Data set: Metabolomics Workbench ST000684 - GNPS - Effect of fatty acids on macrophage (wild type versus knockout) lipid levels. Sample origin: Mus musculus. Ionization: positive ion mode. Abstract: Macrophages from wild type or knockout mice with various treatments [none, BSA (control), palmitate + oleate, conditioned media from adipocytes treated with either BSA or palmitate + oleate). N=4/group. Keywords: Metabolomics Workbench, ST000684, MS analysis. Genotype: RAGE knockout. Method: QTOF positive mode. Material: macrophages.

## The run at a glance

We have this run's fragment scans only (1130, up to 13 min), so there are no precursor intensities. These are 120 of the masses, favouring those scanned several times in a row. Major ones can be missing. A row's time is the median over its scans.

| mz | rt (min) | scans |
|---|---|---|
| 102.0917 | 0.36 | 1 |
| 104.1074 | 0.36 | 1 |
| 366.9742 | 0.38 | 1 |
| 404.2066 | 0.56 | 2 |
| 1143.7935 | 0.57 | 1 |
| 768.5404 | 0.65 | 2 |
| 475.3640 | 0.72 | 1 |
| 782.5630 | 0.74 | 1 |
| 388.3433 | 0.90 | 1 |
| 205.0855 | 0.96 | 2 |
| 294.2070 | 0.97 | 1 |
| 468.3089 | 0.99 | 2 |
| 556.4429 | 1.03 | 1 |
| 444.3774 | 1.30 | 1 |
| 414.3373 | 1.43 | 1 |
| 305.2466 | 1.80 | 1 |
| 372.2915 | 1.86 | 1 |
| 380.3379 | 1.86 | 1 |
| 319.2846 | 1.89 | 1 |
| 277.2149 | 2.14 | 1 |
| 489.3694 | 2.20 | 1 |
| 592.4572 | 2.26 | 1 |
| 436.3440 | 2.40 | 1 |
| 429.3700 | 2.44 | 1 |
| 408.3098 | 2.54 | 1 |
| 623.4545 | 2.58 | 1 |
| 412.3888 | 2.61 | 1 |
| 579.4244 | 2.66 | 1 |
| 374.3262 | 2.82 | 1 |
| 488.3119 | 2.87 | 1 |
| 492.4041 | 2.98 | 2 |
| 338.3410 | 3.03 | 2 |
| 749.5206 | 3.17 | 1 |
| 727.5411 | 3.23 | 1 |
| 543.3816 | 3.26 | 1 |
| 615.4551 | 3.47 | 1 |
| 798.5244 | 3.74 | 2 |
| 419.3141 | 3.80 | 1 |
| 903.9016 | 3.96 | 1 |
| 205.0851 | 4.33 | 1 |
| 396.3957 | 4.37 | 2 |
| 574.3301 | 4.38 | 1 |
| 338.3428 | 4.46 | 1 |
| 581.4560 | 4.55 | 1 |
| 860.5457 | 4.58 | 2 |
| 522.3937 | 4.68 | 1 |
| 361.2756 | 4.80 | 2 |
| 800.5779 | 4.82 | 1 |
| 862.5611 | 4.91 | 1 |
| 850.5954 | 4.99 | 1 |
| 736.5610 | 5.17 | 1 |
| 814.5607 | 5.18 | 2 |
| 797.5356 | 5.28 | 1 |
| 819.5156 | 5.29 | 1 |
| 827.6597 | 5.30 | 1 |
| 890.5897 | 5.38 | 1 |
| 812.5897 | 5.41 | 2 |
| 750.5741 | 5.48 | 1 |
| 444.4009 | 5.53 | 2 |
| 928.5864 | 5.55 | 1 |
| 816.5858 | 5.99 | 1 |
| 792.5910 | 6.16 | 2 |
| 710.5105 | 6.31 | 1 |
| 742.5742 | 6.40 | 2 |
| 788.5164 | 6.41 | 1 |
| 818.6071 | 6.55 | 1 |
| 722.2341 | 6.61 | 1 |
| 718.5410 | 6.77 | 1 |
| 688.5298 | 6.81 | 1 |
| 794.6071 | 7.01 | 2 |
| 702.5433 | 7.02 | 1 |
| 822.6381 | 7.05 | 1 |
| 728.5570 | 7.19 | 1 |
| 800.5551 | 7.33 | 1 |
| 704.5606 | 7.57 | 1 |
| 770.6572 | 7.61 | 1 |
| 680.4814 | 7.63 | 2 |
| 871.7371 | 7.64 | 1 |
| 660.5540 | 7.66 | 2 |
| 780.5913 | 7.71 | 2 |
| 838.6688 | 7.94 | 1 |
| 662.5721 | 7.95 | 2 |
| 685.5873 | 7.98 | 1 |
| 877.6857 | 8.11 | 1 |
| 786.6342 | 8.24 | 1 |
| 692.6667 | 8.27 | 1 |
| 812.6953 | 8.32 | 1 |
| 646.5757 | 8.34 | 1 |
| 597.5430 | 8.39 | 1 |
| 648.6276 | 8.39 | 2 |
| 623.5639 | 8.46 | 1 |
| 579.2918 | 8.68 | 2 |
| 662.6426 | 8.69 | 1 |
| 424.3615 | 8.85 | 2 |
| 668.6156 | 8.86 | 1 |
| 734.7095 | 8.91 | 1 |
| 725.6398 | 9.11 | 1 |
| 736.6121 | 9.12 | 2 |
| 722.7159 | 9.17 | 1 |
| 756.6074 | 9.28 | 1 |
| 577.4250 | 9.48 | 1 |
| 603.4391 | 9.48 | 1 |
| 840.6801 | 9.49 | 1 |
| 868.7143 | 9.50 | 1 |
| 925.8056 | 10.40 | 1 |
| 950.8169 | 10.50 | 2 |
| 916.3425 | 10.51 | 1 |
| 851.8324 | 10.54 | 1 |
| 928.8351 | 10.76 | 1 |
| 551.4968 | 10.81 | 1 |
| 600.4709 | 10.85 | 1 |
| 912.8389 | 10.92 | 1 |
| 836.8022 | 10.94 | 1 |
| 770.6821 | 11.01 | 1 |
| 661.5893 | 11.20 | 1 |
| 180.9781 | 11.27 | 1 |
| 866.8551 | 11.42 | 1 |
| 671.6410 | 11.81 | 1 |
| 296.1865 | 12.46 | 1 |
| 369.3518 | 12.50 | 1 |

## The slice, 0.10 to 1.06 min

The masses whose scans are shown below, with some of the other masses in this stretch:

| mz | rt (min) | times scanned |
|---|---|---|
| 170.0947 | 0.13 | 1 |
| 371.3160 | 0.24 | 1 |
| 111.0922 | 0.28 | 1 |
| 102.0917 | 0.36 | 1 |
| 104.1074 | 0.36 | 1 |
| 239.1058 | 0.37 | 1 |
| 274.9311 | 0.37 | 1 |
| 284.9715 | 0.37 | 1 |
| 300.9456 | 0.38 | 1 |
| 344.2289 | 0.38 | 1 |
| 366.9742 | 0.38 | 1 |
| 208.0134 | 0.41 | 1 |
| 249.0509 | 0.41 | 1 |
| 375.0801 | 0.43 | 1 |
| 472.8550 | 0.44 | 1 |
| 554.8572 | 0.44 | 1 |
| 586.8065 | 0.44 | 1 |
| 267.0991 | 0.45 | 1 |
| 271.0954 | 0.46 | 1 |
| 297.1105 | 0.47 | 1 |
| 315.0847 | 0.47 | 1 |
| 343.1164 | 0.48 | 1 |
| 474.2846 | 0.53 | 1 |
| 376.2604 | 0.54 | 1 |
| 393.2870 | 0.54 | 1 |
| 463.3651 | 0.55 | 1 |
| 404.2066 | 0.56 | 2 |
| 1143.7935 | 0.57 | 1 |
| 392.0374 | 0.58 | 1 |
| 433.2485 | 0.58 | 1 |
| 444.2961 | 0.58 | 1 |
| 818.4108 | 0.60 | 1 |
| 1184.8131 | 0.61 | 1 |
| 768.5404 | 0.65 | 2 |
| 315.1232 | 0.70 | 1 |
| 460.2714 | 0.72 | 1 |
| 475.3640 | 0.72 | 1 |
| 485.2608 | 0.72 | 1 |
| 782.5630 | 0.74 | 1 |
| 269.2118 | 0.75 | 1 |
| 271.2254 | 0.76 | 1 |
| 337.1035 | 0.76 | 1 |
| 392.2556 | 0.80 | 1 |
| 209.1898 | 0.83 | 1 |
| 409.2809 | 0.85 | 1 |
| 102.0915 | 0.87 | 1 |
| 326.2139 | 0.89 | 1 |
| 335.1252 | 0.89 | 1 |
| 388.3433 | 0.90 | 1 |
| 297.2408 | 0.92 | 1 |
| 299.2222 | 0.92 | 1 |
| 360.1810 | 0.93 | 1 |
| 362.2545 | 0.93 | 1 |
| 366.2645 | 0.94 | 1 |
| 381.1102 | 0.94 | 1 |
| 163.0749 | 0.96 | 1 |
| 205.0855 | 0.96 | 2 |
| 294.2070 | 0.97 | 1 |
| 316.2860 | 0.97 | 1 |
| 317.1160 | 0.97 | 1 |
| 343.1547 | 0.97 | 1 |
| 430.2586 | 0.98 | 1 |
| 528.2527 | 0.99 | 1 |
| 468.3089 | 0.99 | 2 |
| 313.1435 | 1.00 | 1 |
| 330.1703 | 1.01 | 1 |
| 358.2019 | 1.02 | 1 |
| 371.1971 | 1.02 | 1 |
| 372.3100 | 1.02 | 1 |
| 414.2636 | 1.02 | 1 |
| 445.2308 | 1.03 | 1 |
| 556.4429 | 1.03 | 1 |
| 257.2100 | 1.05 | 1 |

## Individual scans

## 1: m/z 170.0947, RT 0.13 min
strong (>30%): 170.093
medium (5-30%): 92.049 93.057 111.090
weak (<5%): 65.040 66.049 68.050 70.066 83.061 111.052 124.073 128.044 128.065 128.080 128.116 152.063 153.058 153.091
Small ions: 92.049 C6H6N+, 70.066 C4H8N+, 68.050 C4H6N+. Possible markers: 70.066 (proline immonium). No confident formula. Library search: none.

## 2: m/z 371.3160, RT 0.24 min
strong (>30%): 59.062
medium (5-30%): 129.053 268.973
Tentative composition C22H43O4+. This spectrum alone may not be enough to confirm it.

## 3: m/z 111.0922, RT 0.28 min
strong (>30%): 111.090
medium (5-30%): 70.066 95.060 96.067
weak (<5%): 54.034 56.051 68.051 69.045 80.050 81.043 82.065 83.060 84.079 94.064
Composition C6H11N2+; not identified further. Confidence 1.00.
Peak assignments: m/z 95.060 C5H7N2+ loss of CH4; m/z 94.064 C6H8N+ loss of NH3; m/z 83.060 C4H7N2+ loss of C2H4; m/z 82.065 C5H8N+ loss of CH3N; m/z 80.050 C5H6N+ loss of CH5N; m/z 70.066 C4H8N+ loss of C2H3N; m/z 69.045 C3H5N2+ loss of C3H6; m/z 54.034 C3H4N+ loss of C3H7N

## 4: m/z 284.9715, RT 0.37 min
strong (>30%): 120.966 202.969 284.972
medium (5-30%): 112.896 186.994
Likely inorganic or metal-containing ion. Confidence 0.80.

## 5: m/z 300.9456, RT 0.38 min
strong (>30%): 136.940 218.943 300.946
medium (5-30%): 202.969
Likely inorganic or metal-containing ion. Confidence 0.80.

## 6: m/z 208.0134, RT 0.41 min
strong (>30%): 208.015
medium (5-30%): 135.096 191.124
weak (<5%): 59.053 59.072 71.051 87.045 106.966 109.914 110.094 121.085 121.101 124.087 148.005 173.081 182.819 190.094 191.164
No confident formula. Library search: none.

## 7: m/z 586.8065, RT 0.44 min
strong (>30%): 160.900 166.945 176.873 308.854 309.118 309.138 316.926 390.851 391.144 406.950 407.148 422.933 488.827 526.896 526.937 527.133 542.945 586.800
Likely inorganic or metal-containing ion. This scan alone may not settle the call. Confidence 0.77.

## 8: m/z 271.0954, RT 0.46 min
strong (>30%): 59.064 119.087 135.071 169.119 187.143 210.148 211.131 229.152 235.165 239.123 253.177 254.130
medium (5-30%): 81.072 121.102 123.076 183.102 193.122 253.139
Small ions: 121.102 C9H13+. No confident formula. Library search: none.

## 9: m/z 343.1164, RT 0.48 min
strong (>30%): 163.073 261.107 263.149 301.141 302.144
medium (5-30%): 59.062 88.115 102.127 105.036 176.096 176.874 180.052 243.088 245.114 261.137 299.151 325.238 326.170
Mass differences fit HPO3 to 263.149. Small ions: 102.127 C6H16N+. No confident formula. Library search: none.

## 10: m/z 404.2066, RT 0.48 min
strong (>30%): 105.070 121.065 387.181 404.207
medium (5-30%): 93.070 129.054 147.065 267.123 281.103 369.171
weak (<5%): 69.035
Ion C22H30NO6+, likely [M+NH4]+ of C22H26O6; structure open. Confidence 0.99.
Peak assignments: m/z 404.207 C22H30NO6+ (precursor); m/z 387.181 C22H27O6+ loss of NH3; m/z 369.171 C22H25O5+ loss of H2O + NH3; m/z 281.103 C14H17O6+; m/z 267.123 C14H19O5+; m/z 147.065 C6H11O4+; m/z 129.054 C6H9O3+; m/z 121.065 C8H9O+; m/z 105.070 C8H9+; m/z 93.070 C7H9+; m/z 69.035 C4H5O+
Structure candidates for C22H26O6 [M+NH4]+, most likely first: 0.47 Cc1ccc(C2OC3COC(c4ccc(C)cc4)OC3C(C(O)CO)O2)cc1; 0.06 Cc1cccc(C2OC3COC(c4cccc(C)c4)OC3C(C(O)CO)O2)c1; 0.05 Cc1ccccc1C1OC2COC(c3ccccc3C)OC2C(C(O)CO)O1; 0.04 Cc1ccc(C2OCC(C3OC(c4ccc(C)cc4)OC3C(O)CO)O2)cc1; 0.38 something else

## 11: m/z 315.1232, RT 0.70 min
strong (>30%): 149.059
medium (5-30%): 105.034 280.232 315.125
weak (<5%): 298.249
Likely Diethylene glycol dibenzoate, O=C(OCCOCCOC(=O)c1ccccc1)c1ccccc1 (C18H18O5, [M+H]+). Confidence 0.88. Class: Benzene and substituted derivatives.
Peak assignments: m/z 315.125 C18H19O5+ (precursor); m/z 149.059 C9H9O2+ (*CCOC(=O)c1ccccc1); m/z 105.034 C7H5O+ benzoyl
Structure candidates for C18H18O5 [M+H]+, most likely first: 0.88 Diethylene glycol dibenzoate, O=C(OCCOCCOC(=O)c1ccccc1)c1ccccc1; 0.12 something else

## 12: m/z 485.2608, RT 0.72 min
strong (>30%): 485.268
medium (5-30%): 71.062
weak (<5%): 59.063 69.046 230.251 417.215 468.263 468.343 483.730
Small ions: 71.062 C3H7N2+, 69.046 C3H5N2+. No confident formula. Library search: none.

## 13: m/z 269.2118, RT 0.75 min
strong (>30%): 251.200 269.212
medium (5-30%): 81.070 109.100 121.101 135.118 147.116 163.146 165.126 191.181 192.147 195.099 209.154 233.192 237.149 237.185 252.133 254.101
Composition C16H29O3+; not identified further. Confidence 0.94.
Peak assignments: m/z 269.212 C16H29O3+ (precursor); m/z 251.200 C16H27O2+ loss of H2O; m/z 237.185 C15H25O2+ loss of CH4O; m/z 209.154 C13H21O2+ loss of C3H8O; m/z 165.126 C11H17O+; m/z 147.116 C11H15+; m/z 135.118 C10H15+; m/z 121.101 C9H13+; m/z 109.100 C8H13+; m/z 81.070 C6H9+
Structure candidates for C16H28O3 [M+H]+, most likely first: 0.05 NP45, CC1(C)CCCC2(C)C1CCC(C)(O)C2CC(=O)O; 0.04 CC1(C)CCC(O)C2(C)C1CCC1(C)OCC(O)C12; 0.04 3-[(E)-hex-1-enyl]-4-[(2S)-2-hydroxyheptyl]oxetan-2-one, CCCCC=CC1C(=O)OC1CC(O)CCCCC; 0.87 something else

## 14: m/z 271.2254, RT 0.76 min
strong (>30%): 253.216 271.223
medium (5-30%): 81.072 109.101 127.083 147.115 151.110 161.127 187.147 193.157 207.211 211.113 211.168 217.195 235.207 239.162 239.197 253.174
Mass differences fit H2O to 253.216. Ranked ion formulas (unconfirmed): C16H31O3+, score 0.87. Under C16H31O3+: fragments: 253.216 C16H29O2+, 235.207 C16H27O+, 217.195 C16H25+, 211.168 C13H23O2+, 207.211 C15H27+, 193.157 C13H21O+, 109.101 C8H13+. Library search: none.

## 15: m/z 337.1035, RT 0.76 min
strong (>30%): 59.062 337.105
Elutes with scan 11, and together they fit one molecule, C18H18O5, as [M+H]+ there and [M+Na]+ here. The ion is then C18H18NaO5+.

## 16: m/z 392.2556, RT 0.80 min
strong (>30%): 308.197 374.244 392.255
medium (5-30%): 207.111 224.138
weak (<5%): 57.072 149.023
Ion C21H34N3O4+, likely [M+H]+ of C21H33N3O4; structure open. Confidence 0.98. Class: Benzene and substituted derivatives.
Peak assignments: m/z 392.255 C21H34N3O4+ (precursor); m/z 374.244 C21H32N3O3+ loss of H2O; m/z 308.197 C16H26N3O3+ loss of C5H8O; m/z 224.138 C11H18N3O2+; m/z 207.111 C11H15N2O2+; m/z 149.023 C8H5O3+
Structure candidates for C21H33N3O4 [M+H]+, most likely first: 0.04 CC(C)(C)C(=O)Nc1cc(NC(=O)C(C)(C)C)c(O)c(NC(=O)C(C)(C)C)c1 (in silico); 0.04 CC(C)CC(=O)Nc1cc(NC(=O)CC(C)C)c(O)c(NC(=O)CC(C)C)c1 (in silico); 0.03 CCCCC(=O)Nc1cc(NC(=O)CCCC)c(O)c(NC(=O)CCCC)c1 (in silico); 0.89 something else

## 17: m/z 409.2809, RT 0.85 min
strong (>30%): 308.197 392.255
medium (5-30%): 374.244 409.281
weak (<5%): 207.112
Appears at about the same time as scan 16, and together they fit one molecule, C21H33N3O4, as [M+H]+ there and [M+NH4]+ here. The ion is then C21H37N4O4+.
Peak assignments: m/z 409.281 C21H37N4O4+ (precursor); m/z 392.255 C21H34N3O4+ loss of NH3; m/z 374.244 C21H32N3O3+ loss of H2O + NH3; m/z 308.197 C16H26N3O3+; m/z 207.112 C11H15N2O2+

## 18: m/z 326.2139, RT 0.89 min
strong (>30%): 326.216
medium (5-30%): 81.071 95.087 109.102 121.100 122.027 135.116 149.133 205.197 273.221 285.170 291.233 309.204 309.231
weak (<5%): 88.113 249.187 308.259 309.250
Small ions: 149.133 C11H17+, 109.102 C8H13+, 88.113 C5H14N+. No confident formula. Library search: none.

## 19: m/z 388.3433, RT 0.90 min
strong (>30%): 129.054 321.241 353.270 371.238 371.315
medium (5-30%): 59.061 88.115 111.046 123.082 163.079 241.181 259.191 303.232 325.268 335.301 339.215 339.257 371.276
Tentative composition C22H46NO4+.

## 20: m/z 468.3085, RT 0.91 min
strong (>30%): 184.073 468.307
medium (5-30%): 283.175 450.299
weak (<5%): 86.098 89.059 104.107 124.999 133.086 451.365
Fragments are those of a lysophosphatidylcholine. Mass fits LPC 14:0, C22H46NO7P, as [M+H]+. Branching and the place of the chain on the backbone are not determined.
Peak assignments: m/z 468.307 C22H47NO7P+ (precursor); m/z 450.299 C22H45NO6P+ loss of H2O; m/z 184.073 C5H15NO4P+; m/z 133.086 C6H13O3+; m/z 124.999 C2H6O4P+; m/z 104.107 C5H14NO+; m/z 89.059 C4H9O2+

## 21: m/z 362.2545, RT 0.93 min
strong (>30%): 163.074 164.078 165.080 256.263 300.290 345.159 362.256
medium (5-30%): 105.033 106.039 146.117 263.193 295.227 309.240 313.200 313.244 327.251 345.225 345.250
Tentative composition C18H36NO6+. This spectrum alone may not be enough to confirm it.

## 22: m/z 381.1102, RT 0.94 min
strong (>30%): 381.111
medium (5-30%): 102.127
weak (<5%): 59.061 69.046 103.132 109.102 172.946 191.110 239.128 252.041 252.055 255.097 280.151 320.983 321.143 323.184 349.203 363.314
Tentative composition C20H22KO5+. This ion alone may not settle the call.

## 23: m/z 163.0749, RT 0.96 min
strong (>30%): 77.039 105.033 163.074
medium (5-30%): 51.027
Composition C10H11O2+; not identified further. Confidence 1.00.
Peak assignments: m/z 163.074 C10H11O2+ (precursor); m/z 105.033 C7H5O+ loss of C3H6O; m/z 77.039 C6H5+ loss of C4H6O2
Structure candidates, most likely first: 0.32 Allyl benzoate, C=CCOC(=O)c1ccccc1 as [M+H]+; 0.07 Benzoylacetone, CC(=O)CC(=O)c1ccccc1 as [M+H]+; 0.04 cyclopropyl benzoate, O=C(OC1CC1)c1ccccc1 as [M+H]+; 0.03 3-hydroxypropyl benzoate, O=C(OCCCO)c1ccccc1 as [M+H-H2O]+; 0.03 2-hydroxypropyl benzoate, CC(O)COC(=O)c1ccccc1 as [M+H-H2O]+; 0.51 something else

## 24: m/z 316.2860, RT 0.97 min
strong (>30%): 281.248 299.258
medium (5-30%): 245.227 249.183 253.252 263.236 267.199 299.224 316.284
Ion C18H38NO3+, likely [M+NH4]+ of C18H34O3; structure open. Confidence 0.96. Class: Fatty Acyls.
Peak assignments: m/z 316.284 C18H38NO3+ (precursor); m/z 299.258 C18H35O3+ loss of NH3; m/z 281.248 C18H33O2+ loss of H2O + NH3; m/z 263.236 C18H31O+ loss of 2 H2O + NH3; m/z 253.252 C17H33O+ loss of CH5NO2; m/z 245.227 C18H29+
Structure candidates for C18H34O3 [M+NH4]+, most likely first: 0.19 10-Oxooctadecanoic acid, CCCCCCCCC(=O)CCCCCCCCC(=O)O; 0.13 FA 18:1+1O, CCCCCCCCC1OC1CCCCCCCC(=O)O; 0.10 9-Oxooctadecanoic acid, CCCCCCCCCC(=O)CCCCCCCC(=O)O; 0.03 8-oxo-octadecanoic acid, CCCCCCCCCCC(=O)CCCCCCC(=O)O; 0.03 12-Oxooctadecanoic acid, CCCCCCC(=O)CCCCCCCCCCC(=O)O; 0.52 something else

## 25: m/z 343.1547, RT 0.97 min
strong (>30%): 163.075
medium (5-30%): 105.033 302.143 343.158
[M+H]+ of C20H22O5; best candidate, uncertain: Di(propylene glycol) dibenzoate, CC(COCC(C)OC(=O)c1ccccc1)OC(=O)c1ccccc1. Confidence 0.69. Class: Benzene and substituted derivatives.
Peak assignments: m/z 343.158 C20H23O5+ (precursor); m/z 163.075 C10H11O2+; m/z 105.033 C7H5O+
Structure candidates for C20H22O5 [M+H]+, most likely first: 0.69 Di(propylene glycol) dibenzoate, CC(COCC(C)OC(=O)c1ccccc1)OC(=O)c1ccccc1; 0.09 2-(2-benzoyloxypropoxy)propyl benzoate, CC(COC(=O)c1ccccc1)OCC(C)OC(=O)c1ccccc1; 0.08 3-(3-benzoyloxypropoxy)propyl benzoate, O=C(OCCCOCCCOC(=O)c1ccccc1)c1ccccc1; 0.08 2-(1-benzoyloxypropan-2-yloxy)propyl benzoate, CC(COC(=O)c1ccccc1)OC(C)COC(=O)c1ccccc1; 0.06 something else

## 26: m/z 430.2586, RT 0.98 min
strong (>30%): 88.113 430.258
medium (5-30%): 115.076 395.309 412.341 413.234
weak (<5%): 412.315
Mass differences fit NH3 to 413.234. Ranked ion formulas (unconfirmed): C25H36NO5+, score 0.65. Under C25H36NO5+: fragment formulas: 413.234 C25H33O5+, 115.076 C6H11O2+. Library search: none.

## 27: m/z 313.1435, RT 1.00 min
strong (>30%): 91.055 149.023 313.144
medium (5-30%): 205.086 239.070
Composition C19H21O4+; not identified further. Confidence 1.00. Class: Benzene and substituted derivatives.
Peak assignments: m/z 313.144 C19H21O4+ (precursor); m/z 239.070 C15H11O3+ loss of C4H10O; m/z 205.086 C12H13O3+; m/z 149.023 C8H5O3+; m/z 91.055 C7H7+

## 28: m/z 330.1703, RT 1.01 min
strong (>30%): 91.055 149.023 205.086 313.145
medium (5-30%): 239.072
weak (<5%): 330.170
Benzyl butyl phthalate, CCCCOC(=O)c1ccccc1C(=O)OCc1ccccc1 or a close isomer (C19H20O4, [M+NH4]+). Confidence 0.99. Class: Benzene and substituted derivatives.
Peak assignments: m/z 330.170 C19H24NO4+ (precursor); m/z 313.145 C19H21O4+ loss of NH3; m/z 205.086 C12H13O3+; m/z 149.023 C8H5O3+; m/z 91.055 C7H7+

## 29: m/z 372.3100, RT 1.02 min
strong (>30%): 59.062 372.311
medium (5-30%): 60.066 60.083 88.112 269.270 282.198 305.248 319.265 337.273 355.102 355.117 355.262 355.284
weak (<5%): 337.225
Tentative composition C21H42NO4+.

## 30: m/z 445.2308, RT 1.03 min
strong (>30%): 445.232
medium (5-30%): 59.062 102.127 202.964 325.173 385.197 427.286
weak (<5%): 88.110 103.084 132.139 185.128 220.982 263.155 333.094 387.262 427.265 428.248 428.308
Small ions: 132.139 C7H18NO+, 102.127 C6H16N+. No confident formula. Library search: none.

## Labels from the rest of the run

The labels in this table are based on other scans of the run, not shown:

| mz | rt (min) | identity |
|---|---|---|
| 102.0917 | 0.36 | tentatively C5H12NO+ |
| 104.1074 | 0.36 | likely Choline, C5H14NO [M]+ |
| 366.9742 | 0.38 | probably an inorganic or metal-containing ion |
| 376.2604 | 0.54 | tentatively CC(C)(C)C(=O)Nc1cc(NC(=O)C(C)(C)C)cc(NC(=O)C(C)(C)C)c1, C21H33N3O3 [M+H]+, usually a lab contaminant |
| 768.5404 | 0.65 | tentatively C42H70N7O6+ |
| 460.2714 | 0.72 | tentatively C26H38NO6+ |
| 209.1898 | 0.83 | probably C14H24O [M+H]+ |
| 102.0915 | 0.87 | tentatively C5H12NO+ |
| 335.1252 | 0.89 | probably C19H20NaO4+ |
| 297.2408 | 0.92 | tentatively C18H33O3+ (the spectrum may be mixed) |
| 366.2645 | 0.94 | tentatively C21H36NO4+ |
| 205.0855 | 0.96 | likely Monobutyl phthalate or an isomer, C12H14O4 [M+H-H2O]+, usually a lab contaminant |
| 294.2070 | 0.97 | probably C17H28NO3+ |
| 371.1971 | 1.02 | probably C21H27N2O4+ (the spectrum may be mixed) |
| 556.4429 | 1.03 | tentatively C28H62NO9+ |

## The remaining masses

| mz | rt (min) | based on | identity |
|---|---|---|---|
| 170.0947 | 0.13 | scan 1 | unlabelled |
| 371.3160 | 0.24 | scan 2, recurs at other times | tentatively C22H43O4+ (perhaps background, or a peak's tail) |
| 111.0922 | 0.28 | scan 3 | C6H11N2+ |
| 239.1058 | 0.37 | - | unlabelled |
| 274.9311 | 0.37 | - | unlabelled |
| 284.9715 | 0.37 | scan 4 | probably an inorganic or metal-containing ion |
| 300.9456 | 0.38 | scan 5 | probably an inorganic or metal-containing ion |
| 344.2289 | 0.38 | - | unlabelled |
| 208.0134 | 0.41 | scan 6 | unlabelled |
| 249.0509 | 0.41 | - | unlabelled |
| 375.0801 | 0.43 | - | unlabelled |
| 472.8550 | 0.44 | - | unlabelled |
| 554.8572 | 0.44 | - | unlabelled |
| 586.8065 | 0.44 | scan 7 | probably an inorganic or metal-containing ion |
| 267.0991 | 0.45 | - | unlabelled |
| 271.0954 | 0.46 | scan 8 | unlabelled |
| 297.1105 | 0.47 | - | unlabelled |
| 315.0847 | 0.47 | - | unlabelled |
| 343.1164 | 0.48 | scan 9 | unlabelled |
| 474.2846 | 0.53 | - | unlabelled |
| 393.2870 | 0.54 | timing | probably [M+NH4]+ of the molecule that gives 376.2604 (C21H33N3O3), usually a lab contaminant |
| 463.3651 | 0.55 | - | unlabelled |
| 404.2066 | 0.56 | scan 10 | probably C22H26O6 [M+NH4]+ |
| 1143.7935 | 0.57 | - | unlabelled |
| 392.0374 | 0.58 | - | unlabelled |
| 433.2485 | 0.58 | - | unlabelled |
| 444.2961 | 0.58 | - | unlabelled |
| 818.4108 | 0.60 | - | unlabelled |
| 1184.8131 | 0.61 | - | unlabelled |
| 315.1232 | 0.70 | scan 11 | likely Diethylene glycol dibenzoate, C18H18O5 [M+H]+, usually a lab contaminant |
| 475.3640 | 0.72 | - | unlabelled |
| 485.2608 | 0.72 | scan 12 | unlabelled |
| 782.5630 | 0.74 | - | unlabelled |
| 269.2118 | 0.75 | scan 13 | C16H29O3+ |
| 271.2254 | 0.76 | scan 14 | unlabelled |
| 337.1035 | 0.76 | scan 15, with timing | probably [M+Na]+ of the molecule that gives 315.1232 (likely Diethylene glycol dibenzoate), usually a lab contaminant |
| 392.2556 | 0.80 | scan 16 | probably C21H33N3O4 [M+H]+ |
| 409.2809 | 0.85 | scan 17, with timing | probably [M+NH4]+ of the molecule that gives 392.2556 (C21H33N3O4) |
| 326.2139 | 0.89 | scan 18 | unlabelled |
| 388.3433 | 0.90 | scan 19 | tentatively C22H46NO4+ |
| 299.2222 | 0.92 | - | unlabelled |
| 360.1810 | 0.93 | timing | probably [M+NH4]+ of the molecule that gives 343.1547 (tentatively Di(propylene glycol) dibenzoate), usually a lab contaminant |
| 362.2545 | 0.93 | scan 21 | tentatively C18H36NO6+ |
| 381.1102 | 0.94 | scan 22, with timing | probably [M+K]+ of the molecule that gives 343.1547 (tentatively Di(propylene glycol) dibenzoate), usually a lab contaminant |
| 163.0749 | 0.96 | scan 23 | C10H11O2+ |
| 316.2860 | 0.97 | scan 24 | probably C18H34O3 [M+NH4]+ |
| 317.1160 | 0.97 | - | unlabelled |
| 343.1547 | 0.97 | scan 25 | tentatively Di(propylene glycol) dibenzoate, C20H22O5 [M+H]+, usually a lab contaminant |
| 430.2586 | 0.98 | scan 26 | unlabelled |
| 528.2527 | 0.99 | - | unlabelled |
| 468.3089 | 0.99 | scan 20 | LPC 14:0, C22H46NO7P [M+H]+ |
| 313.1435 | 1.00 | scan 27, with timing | probably [M+H]+ of the molecule that gives 330.1703 (Benzyl butyl phthalate or an isomer), usually a lab contaminant |
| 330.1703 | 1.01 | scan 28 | Benzyl butyl phthalate or an isomer, C19H20O4 [M+NH4]+, usually a lab contaminant |
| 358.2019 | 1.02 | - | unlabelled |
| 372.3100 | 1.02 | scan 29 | tentatively C21H42NO4+ |
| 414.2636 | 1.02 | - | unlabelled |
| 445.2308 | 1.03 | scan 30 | unlabelled |
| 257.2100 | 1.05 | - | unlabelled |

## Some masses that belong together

- At 0.54 min, 2 masses probably come from one molecule, tentatively CC(C)(C)C(=O)Nc1cc(NC(=O)C(C)(C)C)cc(NC(=O)C(C)(C)C)c1 (C21H33N3O3), usually a lab contaminant: 376.2604 [M+H]+ and 393.2870 [M+NH4]+.
- At 0.70 min, 2 masses probably come from one molecule, likely Diethylene glycol dibenzoate (C18H18O5), usually a lab contaminant: 315.1232 [M+H]+ and 337.1035 [M+Na]+.
- At 0.80 min, 2 masses probably come from one molecule, C21H33N3O4: 392.2556 [M+H]+ and 409.2809 [M+NH4]+.
- At 0.97 min, 3 masses probably come from one molecule, tentatively Di(propylene glycol) dibenzoate (C20H22O5), usually a lab contaminant: 343.1547 [M+H]+, 360.1810 [M+NH4]+ and 381.1102 [M+K]+.
- At 1.01 min, 2 masses probably come from one molecule, Benzyl butyl phthalate or an isomer (C19H20O4), usually a lab contaminant: 330.1703 [M+NH4]+ and 313.1435 [M+H]+.